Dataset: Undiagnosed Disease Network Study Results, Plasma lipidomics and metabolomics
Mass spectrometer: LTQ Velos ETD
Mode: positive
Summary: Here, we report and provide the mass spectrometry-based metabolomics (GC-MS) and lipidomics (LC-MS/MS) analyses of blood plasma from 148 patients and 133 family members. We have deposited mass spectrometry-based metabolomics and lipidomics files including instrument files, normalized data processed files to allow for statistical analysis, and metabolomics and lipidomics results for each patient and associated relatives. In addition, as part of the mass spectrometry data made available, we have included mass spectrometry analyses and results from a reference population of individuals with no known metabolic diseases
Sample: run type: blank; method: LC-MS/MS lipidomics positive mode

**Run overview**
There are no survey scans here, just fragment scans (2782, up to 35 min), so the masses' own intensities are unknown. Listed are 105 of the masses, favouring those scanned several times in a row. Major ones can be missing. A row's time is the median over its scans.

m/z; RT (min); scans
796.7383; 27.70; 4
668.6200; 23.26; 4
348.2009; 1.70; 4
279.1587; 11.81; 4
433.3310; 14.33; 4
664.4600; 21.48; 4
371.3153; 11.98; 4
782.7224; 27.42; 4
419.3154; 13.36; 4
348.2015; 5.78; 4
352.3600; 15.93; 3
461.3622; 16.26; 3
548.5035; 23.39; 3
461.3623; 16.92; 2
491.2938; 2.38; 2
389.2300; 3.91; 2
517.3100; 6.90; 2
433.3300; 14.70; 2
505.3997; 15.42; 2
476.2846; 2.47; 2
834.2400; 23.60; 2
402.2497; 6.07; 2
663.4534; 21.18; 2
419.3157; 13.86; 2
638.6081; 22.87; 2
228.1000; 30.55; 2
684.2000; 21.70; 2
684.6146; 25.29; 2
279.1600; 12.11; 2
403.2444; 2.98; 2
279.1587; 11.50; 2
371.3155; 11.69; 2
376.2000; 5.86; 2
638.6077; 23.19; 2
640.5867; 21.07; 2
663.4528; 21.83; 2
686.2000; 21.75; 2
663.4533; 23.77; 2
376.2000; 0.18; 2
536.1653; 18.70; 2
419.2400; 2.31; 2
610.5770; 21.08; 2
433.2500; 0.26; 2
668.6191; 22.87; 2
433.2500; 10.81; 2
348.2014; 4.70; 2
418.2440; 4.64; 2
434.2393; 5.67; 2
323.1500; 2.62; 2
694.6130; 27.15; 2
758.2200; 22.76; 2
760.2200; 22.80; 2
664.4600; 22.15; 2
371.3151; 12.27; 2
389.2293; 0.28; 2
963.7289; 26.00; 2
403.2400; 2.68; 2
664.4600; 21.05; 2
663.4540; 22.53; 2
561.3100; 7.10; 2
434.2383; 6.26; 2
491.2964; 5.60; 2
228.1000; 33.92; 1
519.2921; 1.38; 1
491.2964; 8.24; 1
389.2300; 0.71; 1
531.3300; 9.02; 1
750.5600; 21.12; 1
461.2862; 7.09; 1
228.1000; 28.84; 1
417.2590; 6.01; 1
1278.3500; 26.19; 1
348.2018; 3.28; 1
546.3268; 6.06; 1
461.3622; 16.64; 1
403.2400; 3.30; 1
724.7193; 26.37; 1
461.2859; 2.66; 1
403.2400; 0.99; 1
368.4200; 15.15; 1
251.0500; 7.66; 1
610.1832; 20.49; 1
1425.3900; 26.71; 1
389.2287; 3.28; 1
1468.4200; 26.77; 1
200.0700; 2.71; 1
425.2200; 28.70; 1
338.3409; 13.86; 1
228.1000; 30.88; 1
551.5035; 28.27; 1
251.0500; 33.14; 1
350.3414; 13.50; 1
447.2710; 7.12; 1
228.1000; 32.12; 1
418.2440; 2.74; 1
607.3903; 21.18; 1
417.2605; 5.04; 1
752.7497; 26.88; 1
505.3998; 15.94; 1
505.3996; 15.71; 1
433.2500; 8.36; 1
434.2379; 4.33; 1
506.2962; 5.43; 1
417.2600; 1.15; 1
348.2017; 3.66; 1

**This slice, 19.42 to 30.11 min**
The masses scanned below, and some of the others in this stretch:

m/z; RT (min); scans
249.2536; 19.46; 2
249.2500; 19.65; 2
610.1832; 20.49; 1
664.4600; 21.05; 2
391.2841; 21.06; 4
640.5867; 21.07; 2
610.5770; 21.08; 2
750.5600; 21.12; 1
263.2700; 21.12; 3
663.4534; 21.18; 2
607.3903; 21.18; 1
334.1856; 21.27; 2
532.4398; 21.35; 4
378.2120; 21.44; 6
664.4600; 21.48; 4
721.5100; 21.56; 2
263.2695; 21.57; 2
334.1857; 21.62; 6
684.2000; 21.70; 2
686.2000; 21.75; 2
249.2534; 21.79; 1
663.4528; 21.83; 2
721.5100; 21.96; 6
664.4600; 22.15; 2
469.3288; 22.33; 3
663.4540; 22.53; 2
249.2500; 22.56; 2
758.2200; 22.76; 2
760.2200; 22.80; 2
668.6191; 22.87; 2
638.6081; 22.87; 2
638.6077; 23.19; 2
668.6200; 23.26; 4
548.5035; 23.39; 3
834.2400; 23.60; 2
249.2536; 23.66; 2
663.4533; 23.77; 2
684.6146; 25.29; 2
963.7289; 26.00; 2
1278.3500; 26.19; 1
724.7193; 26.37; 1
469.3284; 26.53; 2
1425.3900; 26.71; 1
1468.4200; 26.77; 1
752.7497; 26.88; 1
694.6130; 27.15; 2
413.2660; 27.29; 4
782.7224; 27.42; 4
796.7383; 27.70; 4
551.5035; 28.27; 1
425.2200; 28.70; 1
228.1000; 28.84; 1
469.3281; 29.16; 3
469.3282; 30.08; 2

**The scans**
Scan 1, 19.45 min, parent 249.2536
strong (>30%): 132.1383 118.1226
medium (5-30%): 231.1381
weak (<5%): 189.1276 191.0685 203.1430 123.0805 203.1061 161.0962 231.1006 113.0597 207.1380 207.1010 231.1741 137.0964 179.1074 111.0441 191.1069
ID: Small ions: 132.1383 C7H18NO+, 118.1226 C6H16NO+.

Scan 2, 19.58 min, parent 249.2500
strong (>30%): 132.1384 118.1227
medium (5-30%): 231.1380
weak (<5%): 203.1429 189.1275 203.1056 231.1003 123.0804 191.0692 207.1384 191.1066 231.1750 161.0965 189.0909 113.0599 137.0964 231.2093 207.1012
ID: No annotation.

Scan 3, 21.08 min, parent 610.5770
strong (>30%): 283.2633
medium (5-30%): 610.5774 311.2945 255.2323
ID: Ion formula probably C38H76NO4+.
Fragment ions: 610.5774: C38H76NO4+ (precursor) | 311.2945: C20H39O2+ | 283.2633: C18H35O2+ | 255.2323: C16H31O2+
Ranked candidates for C38H76NO4 [M]+: 20% bis(2-hexadecanoyloxyethyl)-dimethylazanium, CCCCCCCCCCCCCCCC(=O)OCC[N+](C)(C)CCOC(=O)CCCCCCCCCCCCCCC | 80% not listed

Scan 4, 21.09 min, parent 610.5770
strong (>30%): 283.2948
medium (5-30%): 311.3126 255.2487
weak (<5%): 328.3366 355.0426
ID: Ion formula probably C38H76NO4+. A better scan would help confirm this. Some main peaks are unassigned, so the spectrum may be mixed.

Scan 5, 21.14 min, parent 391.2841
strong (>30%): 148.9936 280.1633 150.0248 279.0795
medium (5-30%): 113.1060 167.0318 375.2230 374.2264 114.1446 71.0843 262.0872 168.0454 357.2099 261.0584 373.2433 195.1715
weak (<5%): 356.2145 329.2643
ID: Ion formula C24H39O4+; adduct and structure open. A better scan would help confirm this. Some main peaks are unassigned, so the spectrum may be mixed.

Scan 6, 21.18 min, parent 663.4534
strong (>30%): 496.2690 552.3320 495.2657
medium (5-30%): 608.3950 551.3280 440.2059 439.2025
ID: Ion formula C42H64O4P+; adduct and structure open. A better scan would help confirm this.

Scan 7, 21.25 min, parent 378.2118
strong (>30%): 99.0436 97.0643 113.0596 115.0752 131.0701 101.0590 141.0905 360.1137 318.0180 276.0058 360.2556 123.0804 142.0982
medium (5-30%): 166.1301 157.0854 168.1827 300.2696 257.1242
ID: Ion formula probably C17H32NO8+. The call may need more than this one scan.
Fragment ions: 157.0854: C8H13O3+ | 141.0905: C8H13O2+ | 131.0701: C6H11O3+ | 123.0804: C8H11O+ | 115.0752: C6H11O2+ | 113.0596: C6H9O2+ | 101.0590: C5H9O2+ | 99.0436: C5H7O2+ | 97.0643: C6H9O+

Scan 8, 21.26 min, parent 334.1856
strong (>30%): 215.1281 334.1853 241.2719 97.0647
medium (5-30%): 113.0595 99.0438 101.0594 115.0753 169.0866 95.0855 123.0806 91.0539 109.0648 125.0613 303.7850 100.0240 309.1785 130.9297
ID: Small ions: 123.0806 C8H11O+, 115.0753 C6H11O2+, 113.0595 C6H9O2+, 109.0648 C7H9O+, 101.0594 C5H9O2+, 99.0438 C5H7O2+, 97.0647 C6H9O+, 95.0855 C7H11+, 91.0539 C7H7+.

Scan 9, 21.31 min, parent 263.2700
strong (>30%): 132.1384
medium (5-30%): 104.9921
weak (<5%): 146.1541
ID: Ion formula probably C14H35N2O2+.
Fragment ions: 132.1384: C7H18NO+

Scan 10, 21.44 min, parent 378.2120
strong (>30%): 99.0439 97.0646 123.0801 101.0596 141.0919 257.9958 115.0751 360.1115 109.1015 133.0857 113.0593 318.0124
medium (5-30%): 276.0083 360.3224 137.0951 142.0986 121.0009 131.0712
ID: Ion formula probably C17H32NO8+. The call may need more than this one scan.
Fragment ions: 141.0919: C8H13O2+ | 133.0857: C6H13O3+ | 131.0712: C6H11O3+ | 123.0801: C8H11O+ | 115.0751: C6H11O2+ | 113.0593: C6H9O2+ | 109.1015: C8H13+ | 101.0596: C5H9O2+ | 99.0439: C5H7O2+ | 97.0646: C6H9O+

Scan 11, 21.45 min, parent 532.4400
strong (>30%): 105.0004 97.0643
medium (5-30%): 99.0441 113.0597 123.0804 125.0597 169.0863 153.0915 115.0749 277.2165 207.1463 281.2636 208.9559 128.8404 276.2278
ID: Formula candidates: C30H62NO4S+ 0.70. Top candidate: [M+H]+ of C30H61NO4S. If C30H62NO4S+: fragment formulas: 277.2165 C18H29O2+, 169.0863 C9H13O3+, 153.0915 C9H13O2+, 125.0597 C7H9O2+, 123.0804 C8H11O+, 115.0749 C6H11O2+, 113.0597 C6H9O2+, 105.0004 C3H5O2S+, 99.0441 C5H7O2+, 97.0643 C6H9O+.

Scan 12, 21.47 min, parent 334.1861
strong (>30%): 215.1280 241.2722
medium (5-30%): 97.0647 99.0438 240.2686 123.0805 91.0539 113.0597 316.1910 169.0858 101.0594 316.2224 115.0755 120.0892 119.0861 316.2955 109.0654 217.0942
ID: Ion formula probably C15H28NO7+. A better scan would help confirm this.
Fragment ions: 215.1280: C11H19O4+ | 169.0858: C9H13O3+ | 123.0805: C8H11O+ | 119.0861: C9H11+ | 115.0755: C6H11O2+ | 113.0597: C6H9O2+ | 109.0654: C7H9O+ | 101.0594: C5H9O2+ | 99.0438: C5H7O2+ | 97.0647: C6H9O+ | 91.0539: C7H7+

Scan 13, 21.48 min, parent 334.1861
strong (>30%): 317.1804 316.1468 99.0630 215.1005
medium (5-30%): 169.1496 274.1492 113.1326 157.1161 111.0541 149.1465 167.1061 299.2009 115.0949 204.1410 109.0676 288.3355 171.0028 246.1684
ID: Ion formula probably C15H28NO7+. A better scan would help confirm this. Some main peaks are unassigned, so the spectrum may be mixed.

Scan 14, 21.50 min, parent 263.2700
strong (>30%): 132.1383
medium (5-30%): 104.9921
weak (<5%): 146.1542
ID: Ion formula probably C14H35N2O2+.
Fragment ions: 132.1383: C7H18NO+

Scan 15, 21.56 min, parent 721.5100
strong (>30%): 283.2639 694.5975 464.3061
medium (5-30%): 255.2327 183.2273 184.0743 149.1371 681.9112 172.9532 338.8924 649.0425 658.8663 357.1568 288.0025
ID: Ion formula probably C38H73O12+. A better scan would help confirm this.

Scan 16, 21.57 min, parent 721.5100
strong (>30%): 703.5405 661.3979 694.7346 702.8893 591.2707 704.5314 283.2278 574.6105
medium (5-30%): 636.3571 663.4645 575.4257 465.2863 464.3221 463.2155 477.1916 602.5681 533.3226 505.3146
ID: Ion formula probably C38H73O12+. A better scan would help confirm this.

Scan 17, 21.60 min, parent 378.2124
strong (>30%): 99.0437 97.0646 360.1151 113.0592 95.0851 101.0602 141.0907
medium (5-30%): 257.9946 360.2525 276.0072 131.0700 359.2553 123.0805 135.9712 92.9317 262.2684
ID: Ion formula probably C17H32NO8+.
Fragment ions: 141.0907: C8H13O2+ | 131.0700: C6H11O3+ | 123.0805: C8H11O+ | 113.0592: C6H9O2+ | 101.0602: C5H9O2+ | 99.0437: C5H7O2+ | 97.0646: C6H9O+ | 95.0851: C7H11+

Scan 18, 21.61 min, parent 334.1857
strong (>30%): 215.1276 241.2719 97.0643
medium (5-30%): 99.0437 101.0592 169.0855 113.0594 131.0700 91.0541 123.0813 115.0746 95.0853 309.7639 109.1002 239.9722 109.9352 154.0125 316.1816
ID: Ion formula probably C15H28NO7+. A better scan would help confirm this.
Fragment ions: 215.1276: C11H19O4+ | 169.0855: C9H13O3+ | 154.0125: C6H4NO4+ | 131.0700: C6H11O3+ | 123.0813: C8H11O+ | 115.0746: C6H11O2+ | 113.0594: C6H9O2+ | 101.0592: C5H9O2+ | 99.0437: C5H7O2+ | 97.0643: C6H9O+ | 95.0853: C7H11+ | 91.0541: C7H7+

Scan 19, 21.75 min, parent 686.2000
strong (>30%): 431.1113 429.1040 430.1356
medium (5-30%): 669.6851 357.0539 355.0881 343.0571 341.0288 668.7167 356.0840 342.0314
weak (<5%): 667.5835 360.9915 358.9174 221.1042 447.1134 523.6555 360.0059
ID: Reads as siloxane background ion. A better scan would help confirm this.

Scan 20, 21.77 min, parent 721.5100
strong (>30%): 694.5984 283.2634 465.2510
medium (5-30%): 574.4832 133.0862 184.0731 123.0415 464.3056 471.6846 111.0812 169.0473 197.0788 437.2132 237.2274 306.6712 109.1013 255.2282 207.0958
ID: Ion formula probably C38H73O12+. A better scan would help confirm this.

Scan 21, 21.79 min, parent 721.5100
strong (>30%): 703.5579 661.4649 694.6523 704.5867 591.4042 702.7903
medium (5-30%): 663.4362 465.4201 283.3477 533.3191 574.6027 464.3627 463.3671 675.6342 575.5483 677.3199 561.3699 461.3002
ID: Ion formula probably C38H73O12+. A better scan would help confirm this.

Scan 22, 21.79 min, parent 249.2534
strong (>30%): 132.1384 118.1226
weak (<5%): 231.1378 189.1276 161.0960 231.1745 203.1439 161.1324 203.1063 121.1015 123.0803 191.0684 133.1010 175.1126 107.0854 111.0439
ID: Small ions: 132.1384 C7H18NO+, 118.1226 C6H16NO+.

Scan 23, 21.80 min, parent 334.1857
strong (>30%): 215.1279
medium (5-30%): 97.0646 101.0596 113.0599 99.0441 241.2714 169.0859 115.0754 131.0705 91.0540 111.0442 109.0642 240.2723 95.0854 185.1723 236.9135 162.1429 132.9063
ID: Ion formula probably C15H28NO7+. The call may need more than this one scan.
Fragment ions: 215.1279: C11H19O4+ | 169.0859: C9H13O3+ | 131.0705: C6H11O3+ | 115.0754: C6H11O2+ | 113.0599: C6H9O2+ | 111.0442: C6H7O2+ | 109.0642: C7H9O+ | 101.0596: C5H9O2+ | 99.0441: C5H7O2+ | 97.0646: C6H9O+ | 95.0854: C7H11+ | 91.0540: C7H7+

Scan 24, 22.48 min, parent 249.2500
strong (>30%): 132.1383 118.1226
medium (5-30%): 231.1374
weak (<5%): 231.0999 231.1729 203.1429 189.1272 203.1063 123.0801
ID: Not annotated.

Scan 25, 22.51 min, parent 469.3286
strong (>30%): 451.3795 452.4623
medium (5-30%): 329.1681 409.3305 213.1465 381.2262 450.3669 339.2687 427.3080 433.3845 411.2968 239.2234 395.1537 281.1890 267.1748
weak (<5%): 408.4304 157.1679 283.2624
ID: Ion formula probably C28H46NaO4+. Another ion of the same compound would help confirm this.

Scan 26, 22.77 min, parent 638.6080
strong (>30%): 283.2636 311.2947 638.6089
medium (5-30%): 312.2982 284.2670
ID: Ion formula probably C40H80NO4+.
Fragment ions: 638.6089: C40H80NO4+ (precursor) | 311.2947: C20H39O2+ | 283.2636: C18H35O2+

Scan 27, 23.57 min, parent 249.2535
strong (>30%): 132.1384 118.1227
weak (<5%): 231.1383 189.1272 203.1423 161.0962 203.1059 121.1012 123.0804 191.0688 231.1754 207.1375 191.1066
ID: Small ions: 132.1384 C7H18NO+, 118.1227 C6H16NO+.

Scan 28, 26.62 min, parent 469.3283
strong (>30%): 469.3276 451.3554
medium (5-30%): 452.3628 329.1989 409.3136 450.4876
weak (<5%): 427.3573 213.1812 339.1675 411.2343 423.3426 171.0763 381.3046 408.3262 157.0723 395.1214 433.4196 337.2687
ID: Ion formula probably C28H46NaO4+. Another ion of the same compound would help confirm this.

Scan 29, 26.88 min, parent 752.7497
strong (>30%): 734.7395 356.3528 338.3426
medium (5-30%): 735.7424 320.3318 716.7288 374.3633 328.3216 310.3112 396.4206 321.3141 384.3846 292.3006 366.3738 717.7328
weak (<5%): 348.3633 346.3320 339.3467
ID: Tentatively the lipid Cer 48:0;O3 (C48H97NO4, [M+H]+).
Fragment ions: 734.7395: C48H96NO3+ loss of H2O | 716.7288: C48H94NO2+ loss of 2 H2O | 396.4206: C26H54NO+ | 384.3846: C24H50NO2+ | 374.3633: C22H48NO3+ | 366.3738: C24H48NO+ | 356.3528: C22H46NO2+ | 348.3633: C24H46N+ | 346.3320: C20H44NO3+ | 338.3426: C22H44NO+ | 328.3216: C20H42NO2+ | 320.3318: C22H42N+ | 310.3112: C20H40NO+ | 292.3006: C20H38N+

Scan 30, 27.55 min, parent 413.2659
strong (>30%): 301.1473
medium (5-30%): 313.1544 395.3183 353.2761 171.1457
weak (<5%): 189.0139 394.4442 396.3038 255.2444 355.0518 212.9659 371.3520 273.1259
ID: Ion formula probably C24H38NaO4+. A better scan would help confirm this. Some main peaks are unassigned, so the spectrum may be mixed.

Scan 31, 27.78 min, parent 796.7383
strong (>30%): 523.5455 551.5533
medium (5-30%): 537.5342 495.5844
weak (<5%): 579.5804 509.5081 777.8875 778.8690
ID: Ion formula probably C49H98NO6+.
Fragment ions: 523.5455: C35H71O2+

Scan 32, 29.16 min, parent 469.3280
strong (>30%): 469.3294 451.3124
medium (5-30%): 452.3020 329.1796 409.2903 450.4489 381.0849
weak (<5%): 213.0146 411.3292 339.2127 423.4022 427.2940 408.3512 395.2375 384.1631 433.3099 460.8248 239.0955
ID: Ion formula probably C28H46NaO4+. A better scan would help confirm this.

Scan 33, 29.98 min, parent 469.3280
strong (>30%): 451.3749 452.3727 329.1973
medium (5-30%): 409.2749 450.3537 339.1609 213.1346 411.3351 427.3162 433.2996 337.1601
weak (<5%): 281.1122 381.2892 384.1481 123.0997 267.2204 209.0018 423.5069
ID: Ion formula probably C28H46NaO4+. Another ion of the same compound would help confirm this.

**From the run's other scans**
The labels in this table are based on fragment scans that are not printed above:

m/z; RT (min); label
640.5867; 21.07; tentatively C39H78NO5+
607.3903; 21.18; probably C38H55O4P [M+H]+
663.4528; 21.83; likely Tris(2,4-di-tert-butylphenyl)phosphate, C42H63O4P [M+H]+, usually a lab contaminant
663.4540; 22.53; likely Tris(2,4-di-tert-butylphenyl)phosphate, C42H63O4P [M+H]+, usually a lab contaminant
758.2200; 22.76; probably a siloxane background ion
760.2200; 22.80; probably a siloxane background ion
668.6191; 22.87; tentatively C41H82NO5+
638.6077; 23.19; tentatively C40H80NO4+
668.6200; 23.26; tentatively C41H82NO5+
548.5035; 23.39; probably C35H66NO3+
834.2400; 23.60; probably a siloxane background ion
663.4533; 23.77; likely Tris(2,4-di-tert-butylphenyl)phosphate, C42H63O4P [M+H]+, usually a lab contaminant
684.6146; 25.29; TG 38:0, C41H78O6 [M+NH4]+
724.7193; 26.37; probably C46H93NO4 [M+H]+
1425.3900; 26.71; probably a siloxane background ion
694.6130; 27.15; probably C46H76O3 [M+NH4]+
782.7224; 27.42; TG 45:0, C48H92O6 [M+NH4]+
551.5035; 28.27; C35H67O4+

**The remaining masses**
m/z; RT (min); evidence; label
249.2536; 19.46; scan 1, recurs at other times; unknown (perhaps background, or a peak's tail)
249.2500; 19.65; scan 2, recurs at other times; unknown (perhaps background, or a peak's tail)
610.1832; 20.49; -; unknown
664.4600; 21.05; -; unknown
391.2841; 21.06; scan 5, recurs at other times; probably C24H39O4+ (the spectrum may be mixed) (perhaps background, or a peak's tail)
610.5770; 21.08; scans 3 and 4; tentatively C38H76NO4+
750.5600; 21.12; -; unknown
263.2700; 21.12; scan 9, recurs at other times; tentatively C14H35N2O2+ (perhaps background, or a peak's tail)
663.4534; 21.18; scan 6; probably C42H64O4P+
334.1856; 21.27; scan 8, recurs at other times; unknown (perhaps background, or a peak's tail)
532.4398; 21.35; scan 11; unknown
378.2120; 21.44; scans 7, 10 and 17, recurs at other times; tentatively C17H32NO8+ (perhaps background, or a peak's tail)
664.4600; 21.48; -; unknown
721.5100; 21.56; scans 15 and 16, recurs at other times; tentatively C38H73O12+ (perhaps background, or a peak's tail)
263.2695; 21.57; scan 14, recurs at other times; tentatively C14H35N2O2+ (perhaps background, or a peak's tail)
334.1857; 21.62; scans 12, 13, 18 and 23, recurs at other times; tentatively C15H28NO7+ (perhaps background, or a peak's tail)
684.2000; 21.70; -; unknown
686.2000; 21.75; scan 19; probably a siloxane background ion
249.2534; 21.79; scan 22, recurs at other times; unknown (perhaps background, or a peak's tail)
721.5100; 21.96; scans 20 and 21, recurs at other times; tentatively C38H73O12+ (perhaps background, or a peak's tail)
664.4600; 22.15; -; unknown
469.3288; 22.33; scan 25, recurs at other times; tentatively C28H46NaO4+ (perhaps background, or a peak's tail)
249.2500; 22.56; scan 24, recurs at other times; unknown (perhaps background, or a peak's tail)
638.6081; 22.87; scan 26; tentatively C40H80NO4+
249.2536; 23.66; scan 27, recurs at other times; unknown (perhaps background, or a peak's tail)
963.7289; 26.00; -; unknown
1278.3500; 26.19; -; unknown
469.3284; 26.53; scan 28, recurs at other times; tentatively C28H46NaO4+ (perhaps background, or a peak's tail)
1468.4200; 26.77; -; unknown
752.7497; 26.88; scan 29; tentatively Cer 48:0;O3, C48H97NO4 [M+H]+
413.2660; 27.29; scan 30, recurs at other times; tentatively C24H38NaO4+ (the spectrum may be mixed) (perhaps background, or a peak's tail)
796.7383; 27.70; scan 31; tentatively C49H98NO6+
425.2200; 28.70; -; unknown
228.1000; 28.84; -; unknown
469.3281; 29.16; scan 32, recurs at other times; tentatively C28H46NaO4+ (perhaps background, or a peak's tail)
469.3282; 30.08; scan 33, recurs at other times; tentatively C28H46NaO4+ (perhaps background, or a peak's tail)